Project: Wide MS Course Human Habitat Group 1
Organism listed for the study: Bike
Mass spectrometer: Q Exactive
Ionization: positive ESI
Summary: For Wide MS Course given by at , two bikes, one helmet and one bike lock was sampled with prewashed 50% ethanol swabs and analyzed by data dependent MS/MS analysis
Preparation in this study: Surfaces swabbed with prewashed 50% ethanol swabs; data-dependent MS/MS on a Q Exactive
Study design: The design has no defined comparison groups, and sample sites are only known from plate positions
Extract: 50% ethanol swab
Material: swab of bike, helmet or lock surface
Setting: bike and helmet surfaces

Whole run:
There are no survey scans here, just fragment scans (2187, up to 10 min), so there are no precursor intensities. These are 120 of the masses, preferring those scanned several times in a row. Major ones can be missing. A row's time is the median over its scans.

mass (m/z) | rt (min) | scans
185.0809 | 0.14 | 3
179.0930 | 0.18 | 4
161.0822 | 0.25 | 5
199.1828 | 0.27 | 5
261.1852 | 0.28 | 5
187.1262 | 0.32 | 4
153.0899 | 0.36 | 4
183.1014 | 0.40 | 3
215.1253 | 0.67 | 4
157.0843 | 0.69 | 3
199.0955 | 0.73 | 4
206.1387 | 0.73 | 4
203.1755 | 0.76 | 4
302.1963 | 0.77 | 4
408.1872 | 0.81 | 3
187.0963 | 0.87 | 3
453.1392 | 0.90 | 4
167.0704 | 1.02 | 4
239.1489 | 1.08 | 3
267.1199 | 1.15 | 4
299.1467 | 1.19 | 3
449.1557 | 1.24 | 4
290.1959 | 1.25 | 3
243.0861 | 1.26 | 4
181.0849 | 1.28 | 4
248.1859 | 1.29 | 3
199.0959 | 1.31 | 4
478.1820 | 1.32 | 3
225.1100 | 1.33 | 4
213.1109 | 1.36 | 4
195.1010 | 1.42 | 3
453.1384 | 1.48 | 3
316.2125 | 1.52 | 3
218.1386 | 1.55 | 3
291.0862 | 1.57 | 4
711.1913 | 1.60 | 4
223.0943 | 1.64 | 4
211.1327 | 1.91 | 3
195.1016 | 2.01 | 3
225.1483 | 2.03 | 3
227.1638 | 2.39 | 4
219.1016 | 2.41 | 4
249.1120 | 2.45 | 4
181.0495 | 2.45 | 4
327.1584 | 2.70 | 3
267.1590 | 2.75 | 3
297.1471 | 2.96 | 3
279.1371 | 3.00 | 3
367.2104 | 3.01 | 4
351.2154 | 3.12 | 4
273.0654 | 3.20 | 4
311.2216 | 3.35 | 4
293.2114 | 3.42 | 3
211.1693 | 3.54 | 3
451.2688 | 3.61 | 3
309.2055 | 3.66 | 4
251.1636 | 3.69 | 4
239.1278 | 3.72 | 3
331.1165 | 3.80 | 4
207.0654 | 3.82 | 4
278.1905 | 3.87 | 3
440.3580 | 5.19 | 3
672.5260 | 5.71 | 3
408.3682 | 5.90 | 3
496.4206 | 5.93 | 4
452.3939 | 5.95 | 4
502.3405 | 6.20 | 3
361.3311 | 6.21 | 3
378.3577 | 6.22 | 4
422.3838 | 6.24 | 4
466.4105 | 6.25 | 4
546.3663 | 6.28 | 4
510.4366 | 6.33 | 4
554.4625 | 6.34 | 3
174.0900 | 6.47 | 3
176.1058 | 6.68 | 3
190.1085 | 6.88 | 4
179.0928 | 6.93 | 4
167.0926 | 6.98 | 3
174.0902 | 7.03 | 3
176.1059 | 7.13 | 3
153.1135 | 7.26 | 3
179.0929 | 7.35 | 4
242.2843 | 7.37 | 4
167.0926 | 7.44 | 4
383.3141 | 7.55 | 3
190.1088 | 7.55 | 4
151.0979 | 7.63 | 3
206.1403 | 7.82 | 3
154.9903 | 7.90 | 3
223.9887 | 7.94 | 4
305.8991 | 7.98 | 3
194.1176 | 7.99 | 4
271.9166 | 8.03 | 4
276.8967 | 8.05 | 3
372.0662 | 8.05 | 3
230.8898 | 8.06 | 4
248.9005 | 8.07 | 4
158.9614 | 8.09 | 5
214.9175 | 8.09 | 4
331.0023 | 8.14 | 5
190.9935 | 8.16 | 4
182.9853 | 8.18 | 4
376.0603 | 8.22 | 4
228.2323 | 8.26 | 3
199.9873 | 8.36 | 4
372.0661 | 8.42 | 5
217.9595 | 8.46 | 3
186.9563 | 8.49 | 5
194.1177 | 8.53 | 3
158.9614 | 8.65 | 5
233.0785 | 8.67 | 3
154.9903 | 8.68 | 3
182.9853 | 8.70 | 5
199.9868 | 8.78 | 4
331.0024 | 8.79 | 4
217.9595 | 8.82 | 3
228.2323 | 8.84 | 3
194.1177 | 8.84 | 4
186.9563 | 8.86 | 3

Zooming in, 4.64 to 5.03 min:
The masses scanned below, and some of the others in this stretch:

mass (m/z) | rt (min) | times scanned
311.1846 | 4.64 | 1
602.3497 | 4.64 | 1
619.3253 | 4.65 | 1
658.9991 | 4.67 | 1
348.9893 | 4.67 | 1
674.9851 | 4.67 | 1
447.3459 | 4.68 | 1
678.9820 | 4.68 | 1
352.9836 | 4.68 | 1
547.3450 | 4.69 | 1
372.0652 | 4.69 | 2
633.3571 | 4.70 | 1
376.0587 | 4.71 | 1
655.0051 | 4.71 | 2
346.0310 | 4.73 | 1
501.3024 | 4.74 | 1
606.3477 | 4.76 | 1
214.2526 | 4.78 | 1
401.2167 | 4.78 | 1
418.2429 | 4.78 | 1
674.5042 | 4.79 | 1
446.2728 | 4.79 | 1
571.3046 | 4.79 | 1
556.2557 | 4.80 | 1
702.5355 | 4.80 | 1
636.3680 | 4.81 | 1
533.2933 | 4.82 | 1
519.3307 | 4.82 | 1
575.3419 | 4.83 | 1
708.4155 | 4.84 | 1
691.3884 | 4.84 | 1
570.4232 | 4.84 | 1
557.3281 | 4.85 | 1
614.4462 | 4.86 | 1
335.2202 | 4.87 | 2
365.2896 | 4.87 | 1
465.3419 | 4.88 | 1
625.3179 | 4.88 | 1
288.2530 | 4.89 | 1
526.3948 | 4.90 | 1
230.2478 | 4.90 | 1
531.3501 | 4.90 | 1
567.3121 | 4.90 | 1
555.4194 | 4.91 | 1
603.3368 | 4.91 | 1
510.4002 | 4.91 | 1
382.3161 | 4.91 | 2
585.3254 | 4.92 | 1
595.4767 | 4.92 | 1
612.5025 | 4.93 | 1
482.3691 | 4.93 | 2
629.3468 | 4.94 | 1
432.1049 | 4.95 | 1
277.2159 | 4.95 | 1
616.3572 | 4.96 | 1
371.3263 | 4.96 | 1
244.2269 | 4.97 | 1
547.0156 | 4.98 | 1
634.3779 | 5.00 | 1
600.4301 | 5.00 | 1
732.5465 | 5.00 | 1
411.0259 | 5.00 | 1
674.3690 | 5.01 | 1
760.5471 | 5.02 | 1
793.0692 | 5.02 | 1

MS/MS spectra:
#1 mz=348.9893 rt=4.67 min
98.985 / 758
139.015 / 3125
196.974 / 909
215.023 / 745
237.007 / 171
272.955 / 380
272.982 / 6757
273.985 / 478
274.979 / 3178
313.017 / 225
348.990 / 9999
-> [M+Na]+ of C9H18Cl3O4P; probably Tris(1-chloro-2-propyl)phosphate, CC(CCl)OP(=O)(OC(C)CCl)OC(C)CCl or a near isomer. Confidence 0.73. Class: Organic phosphoric acids and derivatives.
Possible structures for C9H18Cl3O4P [M+Na]+ (probability): 46% Tris(1-chloro-2-propyl)phosphate, CC(CCl)OP(=O)(OC(C)CCl)OC(C)CCl | 7% Tris(3-chloropropyl) phosphate, O=P(OCCCCl)(OCCCCl)OCCCCl | 6% bis(1-chloropropan-2-yl) 2-chloropropyl phosphate, CC(Cl)COP(=O)(OC(C)CCl)OC(C)CCl | 6% Tris(2-chloropropyl) phosphate, CC(Cl)COP(=O)(OCC(C)Cl)OCC(C)Cl | 35% something else

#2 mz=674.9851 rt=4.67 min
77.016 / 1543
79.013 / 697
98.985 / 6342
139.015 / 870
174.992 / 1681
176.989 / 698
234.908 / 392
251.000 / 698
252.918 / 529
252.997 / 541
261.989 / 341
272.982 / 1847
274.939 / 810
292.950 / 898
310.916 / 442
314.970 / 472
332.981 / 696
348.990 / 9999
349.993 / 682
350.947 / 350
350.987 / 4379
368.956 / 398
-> Likely inorganic or metal-containing ion. Confidence 0.65.

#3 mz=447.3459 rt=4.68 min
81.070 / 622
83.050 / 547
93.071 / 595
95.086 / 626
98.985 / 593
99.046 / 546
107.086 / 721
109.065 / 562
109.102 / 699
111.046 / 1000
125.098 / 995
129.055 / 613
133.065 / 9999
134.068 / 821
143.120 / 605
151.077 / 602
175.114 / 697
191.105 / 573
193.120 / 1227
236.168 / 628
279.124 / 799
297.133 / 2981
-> Tentative composition C28H47O4+. Confidence 0.60.
Peaks: 133.065 = C9H9O+ | 129.055 = C6H9O3+ | 109.102 = C8H13+ | 109.065 = C7H9O+ | 107.086 = C8H11+ | 95.086 = C7H11+ | 83.050 = C5H7O+ | 81.070 = C6H9+

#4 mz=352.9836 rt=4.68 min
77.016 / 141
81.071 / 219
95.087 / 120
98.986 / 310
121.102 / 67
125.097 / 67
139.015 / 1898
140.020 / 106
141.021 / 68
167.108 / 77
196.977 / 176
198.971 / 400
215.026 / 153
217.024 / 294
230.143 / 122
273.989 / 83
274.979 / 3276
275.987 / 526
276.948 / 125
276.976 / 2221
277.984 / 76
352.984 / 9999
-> Likely inorganic or metal-containing ion. Confidence 0.80.

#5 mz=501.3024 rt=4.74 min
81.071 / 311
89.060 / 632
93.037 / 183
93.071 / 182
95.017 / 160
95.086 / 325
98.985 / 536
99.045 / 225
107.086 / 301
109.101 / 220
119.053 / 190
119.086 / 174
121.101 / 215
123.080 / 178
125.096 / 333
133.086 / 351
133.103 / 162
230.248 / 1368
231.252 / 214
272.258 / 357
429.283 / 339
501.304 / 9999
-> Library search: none. No formula scored well. Small ions: 133.086 C6H13O3+, 125.096 C8H13O+, 123.080 C8H11O+, 121.101 C9H13+, 119.086 C9H11+, 109.101 C8H13+, 107.086 C8H11+, 95.086 C7H11+, 89.060 C4H9O2+, 81.071 C6H9+.

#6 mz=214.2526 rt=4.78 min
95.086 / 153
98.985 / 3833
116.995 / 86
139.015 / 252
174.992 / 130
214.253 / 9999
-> Tentative composition C14H32N+.

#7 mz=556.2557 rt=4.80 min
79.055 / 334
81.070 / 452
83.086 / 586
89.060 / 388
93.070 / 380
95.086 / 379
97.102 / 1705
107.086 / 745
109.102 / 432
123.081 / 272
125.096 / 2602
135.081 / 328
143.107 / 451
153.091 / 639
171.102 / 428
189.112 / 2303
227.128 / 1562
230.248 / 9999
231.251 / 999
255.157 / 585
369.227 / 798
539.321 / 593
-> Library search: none. Formula candidates: C30H38NO9+ 0.14. Small ions: 125.096 C8H13O+, 107.086 C8H11+, 97.102 C7H13+, 83.086 C6H11+.

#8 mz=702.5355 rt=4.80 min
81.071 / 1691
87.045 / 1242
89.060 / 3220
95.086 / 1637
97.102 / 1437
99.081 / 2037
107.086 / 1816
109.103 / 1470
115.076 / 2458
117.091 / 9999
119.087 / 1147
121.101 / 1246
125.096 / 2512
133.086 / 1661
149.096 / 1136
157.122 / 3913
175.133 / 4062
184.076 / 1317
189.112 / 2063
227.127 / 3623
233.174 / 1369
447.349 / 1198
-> Tentative composition C35H76NO12+. This spectrum alone may not be enough to confirm it. Confidence 0.56.
Peaks: 233.174 = C12H25O4+ | 227.127 = C12H19O4+ | 189.112 = C9H17O4+ | 184.076 = C12H10NO+ | 175.133 = C9H19O3+ | 157.122 = C9H17O2+ | 149.096 = C10H13O+ | 133.086 = C6H13O3+ | 125.096 = C8H13O+ | 121.101 = C9H13+ | 117.091 = C6H13O2+ | 115.076 = C6H11O2+ | 107.086 = C8H11+ | 99.081 = C6H11O+ | 97.102 = C7H13+ | 95.086 = C7H11+ | 89.060 = C4H9O2+ | 87.045 = C4H7O2+ | 81.071 = C6H9+
Possible structures for C35H72O12 [M+NH4]+ (probability): 25% CCCCCCCCCCCCCOCCOCCOCCOCCOCCOCCOCCOCCOCCOCCOCCO | 75% something else

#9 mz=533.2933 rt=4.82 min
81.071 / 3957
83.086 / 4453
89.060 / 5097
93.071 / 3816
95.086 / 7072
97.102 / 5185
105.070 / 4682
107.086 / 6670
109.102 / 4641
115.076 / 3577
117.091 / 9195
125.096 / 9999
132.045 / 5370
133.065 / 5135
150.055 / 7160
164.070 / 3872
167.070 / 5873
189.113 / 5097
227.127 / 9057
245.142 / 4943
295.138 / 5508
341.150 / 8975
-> Tentative composition C24H46NaO11+. This spectrum alone may not be enough to confirm it. Confidence 0.65.
Peaks: 227.127 = C12H19O4+ | 189.113 = C9H17O4+ | 167.070 = C9H11O3+ | 133.065 = C9H9O+ | 125.096 = C8H13O+ | 117.091 = C6H13O2+ | 115.076 = C6H11O2+ | 109.102 = C8H13+ | 107.086 = C8H11+ | 105.070 = C8H9+ | 97.102 = C7H13+ | 95.086 = C7H11+ | 89.060 = C4H9O2+ | 83.086 = C6H11+ | 81.071 = C6H9+
Possible structures for C24H46O11 [M+Na]+ (probability): 14% CCCCCCCC(=O)OCCOCCOCCOCCOCCOCCOCCOCC(=O)O | 8% CCCCC(CC)C(=O)OCCOCCOCCOCCOCCOCCOCCOCC(=O)O | 78% something else

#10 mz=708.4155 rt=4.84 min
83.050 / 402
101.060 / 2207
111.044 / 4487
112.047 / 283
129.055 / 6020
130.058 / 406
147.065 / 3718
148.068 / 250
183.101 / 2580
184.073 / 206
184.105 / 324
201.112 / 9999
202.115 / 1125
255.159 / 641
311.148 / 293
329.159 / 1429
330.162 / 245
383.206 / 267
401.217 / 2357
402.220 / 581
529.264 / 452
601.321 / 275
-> Ion C34H62NO14+, likely [M+NH4]+ of C34H58O14; structure open. Confidence 0.91.
Peaks: 401.217 = C20H33O8+ | 329.159 = C16H25O7+ | 255.159 = C14H23O4+ | 201.112 = C10H17O4+ | 183.101 = C10H15O3+ | 147.065 = C6H11O4+ | 129.055 = C6H9O3+ | 111.044 = C6H7O2+ | 101.060 = C5H9O2+ | 83.050 = C5H7O+
Possible structures for C34H58O14 [M+NH4]+ (probability): 14% O=C(CCCCC(=O)OCCCCOC(=O)CCCCC(=O)OCCCCOC(=O)CCCCC(=O)OCCCCO)OCCCCO (in silico) | 86% something else

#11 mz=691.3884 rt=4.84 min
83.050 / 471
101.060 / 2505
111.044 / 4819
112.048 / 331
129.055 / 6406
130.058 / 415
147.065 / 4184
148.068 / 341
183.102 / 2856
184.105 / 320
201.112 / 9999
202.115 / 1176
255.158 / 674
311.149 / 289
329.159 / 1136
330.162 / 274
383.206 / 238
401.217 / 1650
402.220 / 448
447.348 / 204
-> Appears at about the same time as scan 10, and together they fit one molecule, C34H58O14, as [M+NH4]+ there and [M+H]+ here. That would make the ion C34H59O14+.
Peaks: 401.217 = C20H33O8+ | 329.159 = C16H25O7+ | 255.158 = C14H23O4+ | 201.112 = C10H17O4+ | 183.102 = C10H15O3+ | 147.065 = C6H11O4+ | 129.055 = C6H9O3+ | 111.044 = C6H7O2+ | 101.060 = C5H9O2+ | 83.050 = C5H7O+

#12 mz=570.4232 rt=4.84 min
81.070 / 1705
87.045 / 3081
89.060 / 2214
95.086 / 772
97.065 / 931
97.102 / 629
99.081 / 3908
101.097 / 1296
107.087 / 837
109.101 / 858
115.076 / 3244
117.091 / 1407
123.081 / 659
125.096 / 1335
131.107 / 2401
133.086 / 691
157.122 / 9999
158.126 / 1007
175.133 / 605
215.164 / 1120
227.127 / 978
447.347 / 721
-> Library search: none. No formula scored well. Small ions: 157.122 C9H17O2+, 133.086 C6H13O3+, 131.107 C7H15O2+, 125.096 C8H13O+, 123.081 C8H11O+, 117.091 C6H13O2+, 115.076 C6H11O2+, 109.101 C8H13+, 101.097 C6H13O+, 99.081 C6H11O+, 97.102 C7H13+, 97.065 C6H9O+, 95.086 C7H11+, 89.060 C4H9O2+, 87.045 C4H7O2+, 81.070 C6H9+.

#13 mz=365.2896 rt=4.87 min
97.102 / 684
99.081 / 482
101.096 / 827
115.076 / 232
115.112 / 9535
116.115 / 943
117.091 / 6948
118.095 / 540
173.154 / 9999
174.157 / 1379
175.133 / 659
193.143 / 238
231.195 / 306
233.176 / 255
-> Level 3: related to the [M+H]+ ion of PPG (5), CC(O)COC(C)COC(C)COC(C)COC(C)CO, with +C4H8 (+56.0626 Da). That gives C19H40O6 ([M+H]+). The formula is firmer than the structure.
Peaks: 231.195 = C13H27O3+ | 175.133 = C9H19O3+ | 173.154 = C10H21O2+ | 117.091 = C6H13O2+ | 115.112 = C7H15O+ | 115.076 = C6H11O2+ | 99.081 = C6H11O+

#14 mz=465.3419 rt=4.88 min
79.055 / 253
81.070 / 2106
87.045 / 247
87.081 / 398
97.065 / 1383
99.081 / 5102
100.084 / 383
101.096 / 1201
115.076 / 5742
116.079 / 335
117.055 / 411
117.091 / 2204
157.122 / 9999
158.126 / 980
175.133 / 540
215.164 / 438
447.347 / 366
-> Ion C24H49O8+, likely [M+H]+ of C24H48O8; structure open. Confidence 0.90.
Peaks: 215.164 = C12H23O3+ | 175.133 = C9H19O3+ | 157.122 = C9H17O2+ | 117.091 = C6H13O2+ | 117.055 = C5H9O3+ | 115.076 = C6H11O2+ | 101.096 = C6H13O+ | 99.081 = C6H11O+ | 97.065 = C6H9O+ | 81.070 = C6H9+
Possible structures for C24H48O8 [M+H]+ (probability): 16% C=CCOCC(C)OCC(C)OCC(C)OCC(C)OCC(C)OCC(C)OCC(C)O (in silico) | 3% CCC(C)(C)C(=O)OCC(C)OCC(C)OCC(C)OCC(C)OCC(C)OCC(C)O | 81% something else

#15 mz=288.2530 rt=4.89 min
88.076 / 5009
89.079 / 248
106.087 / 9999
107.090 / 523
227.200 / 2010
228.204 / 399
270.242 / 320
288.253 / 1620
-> [M+H]+ of C16H33NO3: Lauryl diethanolamide, CCCCCCCCCCCC(=O)N(CCO)CCO, or an isomer much like it. Confidence 0.99. Class: Fatty Acyls.
Peaks: 288.253 = precursor | 227.200 = C14H27O2+ (C2H7NO lost) | 106.087 = C4H12NO2+ | 88.076 = C4H10NO+
Possible structures for C16H33NO3 [M+H]+ (probability): 16% Lauryl diethanolamide, CCCCCCCCCCCC(=O)N(CCO)CCO | 84% something else

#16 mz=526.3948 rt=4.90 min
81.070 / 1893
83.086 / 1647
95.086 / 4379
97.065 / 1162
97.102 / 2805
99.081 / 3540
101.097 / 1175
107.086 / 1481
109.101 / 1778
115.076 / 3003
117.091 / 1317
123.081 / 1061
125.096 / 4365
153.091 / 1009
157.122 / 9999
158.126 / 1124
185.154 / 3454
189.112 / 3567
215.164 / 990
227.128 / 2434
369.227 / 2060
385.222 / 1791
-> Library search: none. Formula candidates: C26H56NO9+ 0.67. If right, neutral C26H52O9, [M+NH4]+. If C26H56NO9+: assigned ions: 227.128 C12H19O4+, 215.164 C12H23O3+, 189.112 C9H17O4+, 185.154 C11H21O2+, 157.122 C9H17O2+, 153.091 C9H13O2+, 125.096 C8H13O+, 123.081 C8H11O+, 117.091 C6H13O2+, 115.076 C6H11O2+, 109.101 C8H13+, 107.086 C8H11+, 101.097 C6H13O+, 99.081 C6H11O+, 97.102 C7H13+, 97.065 C6H9O+, 95.086 C7H11+, 83.086 C6H11+, 81.070 C6H9+.

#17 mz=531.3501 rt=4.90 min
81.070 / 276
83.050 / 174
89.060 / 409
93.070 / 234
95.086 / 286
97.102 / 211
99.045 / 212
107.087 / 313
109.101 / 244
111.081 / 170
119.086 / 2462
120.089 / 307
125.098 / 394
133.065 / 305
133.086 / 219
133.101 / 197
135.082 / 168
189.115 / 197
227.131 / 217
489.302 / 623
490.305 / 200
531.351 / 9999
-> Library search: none. No formula scored well. Small ions: 133.101 C10H13+, 133.086 C6H13O3+, 119.086 C9H11+, 111.081 C7H11O+, 109.101 C8H13+, 99.045 C5H7O2+, 97.102 C7H13+, 95.086 C7H11+, 93.070 C7H9+, 89.060 C4H9O2+, 83.050 C5H7O+, 81.070 C6H9+.

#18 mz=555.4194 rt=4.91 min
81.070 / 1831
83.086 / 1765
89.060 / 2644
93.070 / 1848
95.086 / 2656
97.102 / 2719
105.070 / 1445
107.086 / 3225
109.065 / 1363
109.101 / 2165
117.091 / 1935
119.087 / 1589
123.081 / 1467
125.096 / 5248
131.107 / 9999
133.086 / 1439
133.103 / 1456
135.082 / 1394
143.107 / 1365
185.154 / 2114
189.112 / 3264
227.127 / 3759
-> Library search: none. No formula scored well. Small ions: 143.107 C8H15O2+, 133.086 C6H13O3+, 131.107 C7H15O2+, 125.096 C8H13O+, 123.081 C8H11O+, 117.091 C6H13O2+, 109.101 C8H13+, 109.065 C7H9O+, 107.086 C8H11+, 105.070 C8H9+, 97.102 C7H13+, 95.086 C7H11+, 93.070 C7H9+, 89.060 C4H9O2+, 83.086 C6H11+, 81.070 C6H9+.

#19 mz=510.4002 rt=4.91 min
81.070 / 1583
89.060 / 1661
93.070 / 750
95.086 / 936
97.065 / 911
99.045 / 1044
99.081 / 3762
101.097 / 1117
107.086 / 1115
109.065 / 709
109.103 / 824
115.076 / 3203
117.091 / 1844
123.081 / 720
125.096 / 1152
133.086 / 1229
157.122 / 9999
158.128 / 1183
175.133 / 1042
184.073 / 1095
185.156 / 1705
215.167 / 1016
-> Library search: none. Formula candidates: C26H56NO8+ 0.59. If right, neutral C26H52O8, [M+NH4]+. If C26H56NO8+: assigned product ions: 175.133 C9H19O3+, 157.122 C9H17O2+, 133.086 C6H13O3+, 125.096 C8H13O+, 123.081 C8H11O+, 117.091 C6H13O2+, 115.076 C6H11O2+, 109.065 C7H9O+, 107.086 C8H11+, 101.097 C6H13O+, 99.081 C6H11O+, 99.045 C5H7O2+, 97.065 C6H9O+, 95.086 C7H11+, 93.070 C7H9+, 89.060 C4H9O2+, 81.070 C6H9+.

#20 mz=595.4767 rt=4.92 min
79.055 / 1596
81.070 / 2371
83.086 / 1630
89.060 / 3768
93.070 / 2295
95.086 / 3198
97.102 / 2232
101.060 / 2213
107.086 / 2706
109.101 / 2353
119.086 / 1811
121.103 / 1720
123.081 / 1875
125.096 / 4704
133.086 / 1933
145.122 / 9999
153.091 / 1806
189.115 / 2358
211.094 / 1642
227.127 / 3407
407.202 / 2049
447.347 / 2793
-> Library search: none. No formula scored well. Small ions: 145.122 C8H17O2+, 133.086 C6H13O3+, 125.096 C8H13O+, 123.081 C8H11O+, 119.086 C9H11+, 109.101 C8H13+, 107.086 C8H11+, 101.060 C5H9O2+, 97.102 C7H13+, 95.086 C7H11+, 93.070 C7H9+, 89.060 C4H9O2+, 83.086 C6H11+, 81.070 C6H9+, 79.055 C6H7+.

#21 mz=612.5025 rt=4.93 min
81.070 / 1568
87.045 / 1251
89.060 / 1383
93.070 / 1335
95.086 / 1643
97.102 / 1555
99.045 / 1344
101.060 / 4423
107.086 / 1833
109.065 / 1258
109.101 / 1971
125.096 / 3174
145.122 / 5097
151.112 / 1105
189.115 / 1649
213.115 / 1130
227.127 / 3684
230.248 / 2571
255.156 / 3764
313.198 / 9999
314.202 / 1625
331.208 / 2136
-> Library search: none. No formula scored well. Small ions: 151.112 C10H15O+, 145.122 C8H17O2+, 125.096 C8H13O+, 109.101 C8H13+, 109.065 C7H9O+, 107.086 C8H11+, 101.060 C5H9O2+, 99.045 C5H7O2+, 97.102 C7H13+, 95.086 C7H11+, 93.070 C7H9+, 89.060 C4H9O2+, 87.045 C4H7O2+, 81.070 C6H9+.

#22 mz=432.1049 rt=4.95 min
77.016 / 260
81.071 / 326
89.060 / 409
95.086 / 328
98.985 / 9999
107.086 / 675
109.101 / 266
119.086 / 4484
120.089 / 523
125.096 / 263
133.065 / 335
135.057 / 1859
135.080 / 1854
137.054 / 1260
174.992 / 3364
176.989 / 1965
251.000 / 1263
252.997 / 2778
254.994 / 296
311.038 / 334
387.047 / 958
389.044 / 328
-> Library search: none. No formula scored well. Small ions: 135.080 C9H11O+, 119.086 C9H11+, 107.086 C8H11+.

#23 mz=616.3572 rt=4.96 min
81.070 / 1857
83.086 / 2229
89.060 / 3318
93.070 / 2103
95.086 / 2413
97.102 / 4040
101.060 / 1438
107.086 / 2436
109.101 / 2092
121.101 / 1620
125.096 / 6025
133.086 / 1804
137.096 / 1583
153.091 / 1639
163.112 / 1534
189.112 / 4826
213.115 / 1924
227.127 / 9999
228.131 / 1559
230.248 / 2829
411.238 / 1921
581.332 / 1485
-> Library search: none. No formula scored well. Small ions: 163.112 C11H15O+, 137.096 C9H13O+, 133.086 C6H13O3+, 125.096 C8H13O+, 121.101 C9H13+, 109.101 C8H13+, 107.086 C8H11+, 101.060 C5H9O2+, 97.102 C7H13+, 95.086 C7H11+, 93.070 C7H9+, 89.060 C4H9O2+, 83.086 C6H11+, 81.070 C6H9+.

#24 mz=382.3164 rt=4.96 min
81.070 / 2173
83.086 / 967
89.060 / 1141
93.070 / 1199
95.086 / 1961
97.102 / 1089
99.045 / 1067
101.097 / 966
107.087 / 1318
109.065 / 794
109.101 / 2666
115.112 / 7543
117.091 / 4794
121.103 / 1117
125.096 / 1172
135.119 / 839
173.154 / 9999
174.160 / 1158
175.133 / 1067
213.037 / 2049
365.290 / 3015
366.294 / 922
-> Elutes with scan 13, and the two masses fit one molecule, C19H40O6, as [M+H]+ there and [M+NH4]+ here. That would make the ion C19H44NO6+.
Peaks: 365.290 = C19H41O6+ (NH3 lost) | 175.133 = C9H19O3+ | 173.154 = C10H21O2+ | 125.096 = C8H13O+ | 117.091 = C6H13O2+ | 115.112 = C7H15O+ | 109.101 = C8H13+ | 109.065 = C7H9O+ | 101.097 = C6H13O+ | 99.045 = C5H7O2+ | 97.102 = C7H13+ | 95.086 = C7H11+ | 93.070 = C7H9+ | 89.060 = C4H9O2+ | 83.086 = C6H11+ | 81.070 = C6H9+
Possible structures for C19H40O6 [M+NH4]+ (probability): 7% 5,8,11,14-tetramethyl-4,7,10,13,16-pentaoxaicosan-2-ol, CCCCOCC(C)OCC(C)OCC(C)OCC(C)OCC(C)O | 4% CCCCOC(C)COC(C)COC(C)COC(C)COC(C)CO | 89% something else

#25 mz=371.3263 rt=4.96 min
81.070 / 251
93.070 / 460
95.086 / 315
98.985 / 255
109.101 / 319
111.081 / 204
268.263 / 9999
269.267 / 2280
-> Composition C21H43N2O3+; not identified further. Confidence 1.00. Class: Carboxylic acids and derivatives.
Peaks: 268.263 = C17H34NO+ | 93.070 = C7H9+

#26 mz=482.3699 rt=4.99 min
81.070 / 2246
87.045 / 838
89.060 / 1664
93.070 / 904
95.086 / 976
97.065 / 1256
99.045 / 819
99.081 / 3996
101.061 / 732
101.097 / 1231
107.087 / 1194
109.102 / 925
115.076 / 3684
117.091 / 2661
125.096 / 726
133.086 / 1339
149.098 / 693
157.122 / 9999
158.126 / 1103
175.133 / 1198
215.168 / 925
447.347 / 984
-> Elutes with scan 14, and the two masses fit one molecule, C24H48O8, as [M+H]+ there and [M+NH4]+ here. So this ion is probably C24H52NO8+.
Peaks: 175.133 = C9H19O3+ | 157.122 = C9H17O2+ | 133.086 = C6H13O3+ | 125.096 = C8H13O+ | 117.091 = C6H13O2+ | 115.076 = C6H11O2+ | 109.102 = C8H13+ | 101.097 = C6H13O+ | 99.081 = C6H11O+ | 99.045 = C5H7O2+ | 97.065 = C6H9O+ | 95.086 = C7H11+ | 93.070 = C7H9+ | 89.060 = C4H9O2+ | 87.045 = C4H7O2+ | 81.070 = C6H9+

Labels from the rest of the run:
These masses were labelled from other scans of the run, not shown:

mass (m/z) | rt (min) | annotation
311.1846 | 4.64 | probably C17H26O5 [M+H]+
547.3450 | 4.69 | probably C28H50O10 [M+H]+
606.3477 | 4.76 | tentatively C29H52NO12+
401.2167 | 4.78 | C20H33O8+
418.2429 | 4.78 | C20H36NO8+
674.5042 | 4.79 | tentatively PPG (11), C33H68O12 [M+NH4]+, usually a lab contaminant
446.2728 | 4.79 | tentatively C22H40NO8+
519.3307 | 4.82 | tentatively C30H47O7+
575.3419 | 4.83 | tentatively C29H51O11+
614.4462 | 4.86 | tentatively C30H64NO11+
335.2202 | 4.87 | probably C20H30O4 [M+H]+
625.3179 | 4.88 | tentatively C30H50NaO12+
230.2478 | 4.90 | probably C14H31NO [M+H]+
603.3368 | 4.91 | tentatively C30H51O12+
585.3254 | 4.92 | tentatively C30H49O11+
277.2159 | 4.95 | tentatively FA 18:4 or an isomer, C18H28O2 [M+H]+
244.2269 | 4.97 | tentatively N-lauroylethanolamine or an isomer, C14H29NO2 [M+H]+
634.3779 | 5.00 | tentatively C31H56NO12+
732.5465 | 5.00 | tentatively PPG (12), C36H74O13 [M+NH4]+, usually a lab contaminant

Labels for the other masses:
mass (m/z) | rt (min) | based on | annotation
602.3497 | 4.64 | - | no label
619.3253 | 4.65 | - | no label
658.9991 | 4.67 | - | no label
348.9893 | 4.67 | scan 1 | likely Tris(1-chloro-2-propyl)phosphate or an isomer, C9H18Cl3O4P [M+Na]+, usually a lab contaminant
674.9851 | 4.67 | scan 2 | probably an inorganic or metal-containing ion
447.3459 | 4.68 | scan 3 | tentatively C28H47O4+
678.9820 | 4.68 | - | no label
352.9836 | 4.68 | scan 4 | probably an inorganic or metal-containing ion
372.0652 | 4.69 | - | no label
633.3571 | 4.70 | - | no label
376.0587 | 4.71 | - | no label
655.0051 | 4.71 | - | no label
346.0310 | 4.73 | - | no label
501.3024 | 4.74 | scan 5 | no label
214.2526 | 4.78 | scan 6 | tentatively C14H32N+
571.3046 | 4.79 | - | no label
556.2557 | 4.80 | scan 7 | no label
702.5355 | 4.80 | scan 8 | tentatively C35H76NO12+
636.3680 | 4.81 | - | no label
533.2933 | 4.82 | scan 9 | tentatively C24H46NaO11+
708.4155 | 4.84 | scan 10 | probably C34H58O14 [M+NH4]+
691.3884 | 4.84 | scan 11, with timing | probably [M+H]+ of the molecule that gives 708.4155 (C34H58O14)
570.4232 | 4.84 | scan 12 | no label
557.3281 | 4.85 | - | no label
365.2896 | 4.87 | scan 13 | probably C19H40O6 [M+H]+
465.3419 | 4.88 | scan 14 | probably C24H48O8 [M+H]+
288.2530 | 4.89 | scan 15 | Lauryl diethanolamide or an isomer, C16H33NO3 [M+H]+, usually a lab contaminant
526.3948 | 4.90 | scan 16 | no label
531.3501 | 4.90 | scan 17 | no label
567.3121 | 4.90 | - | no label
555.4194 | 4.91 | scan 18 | no label
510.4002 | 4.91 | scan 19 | no label
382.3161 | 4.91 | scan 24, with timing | probably [M+NH4]+ of the molecule that gives 365.2896 (C19H40O6)
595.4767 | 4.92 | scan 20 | no label
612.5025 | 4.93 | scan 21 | no label
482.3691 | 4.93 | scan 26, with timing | probably [M+NH4]+ of the molecule that gives 465.3419 (C24H48O8)
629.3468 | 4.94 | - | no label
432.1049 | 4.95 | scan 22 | no label
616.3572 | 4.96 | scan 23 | no label
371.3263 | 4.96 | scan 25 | C21H43N2O3+
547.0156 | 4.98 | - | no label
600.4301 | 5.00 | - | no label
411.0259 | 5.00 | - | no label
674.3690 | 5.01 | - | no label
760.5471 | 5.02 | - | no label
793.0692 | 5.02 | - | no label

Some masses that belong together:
- At 4.84 min, 2 masses probably come from one molecule, C34H58O14: 708.4155 [M+NH4]+ and 691.3884 [M+H]+.
- At 4.87 min, 2 masses probably come from one molecule, C19H40O6: 365.2896 [M+H]+ and 382.3161 [M+NH4]+.
- At 4.88 min, 2 masses probably come from one molecule, C24H48O8: 465.3419 [M+H]+ and 482.3691 [M+NH4]+.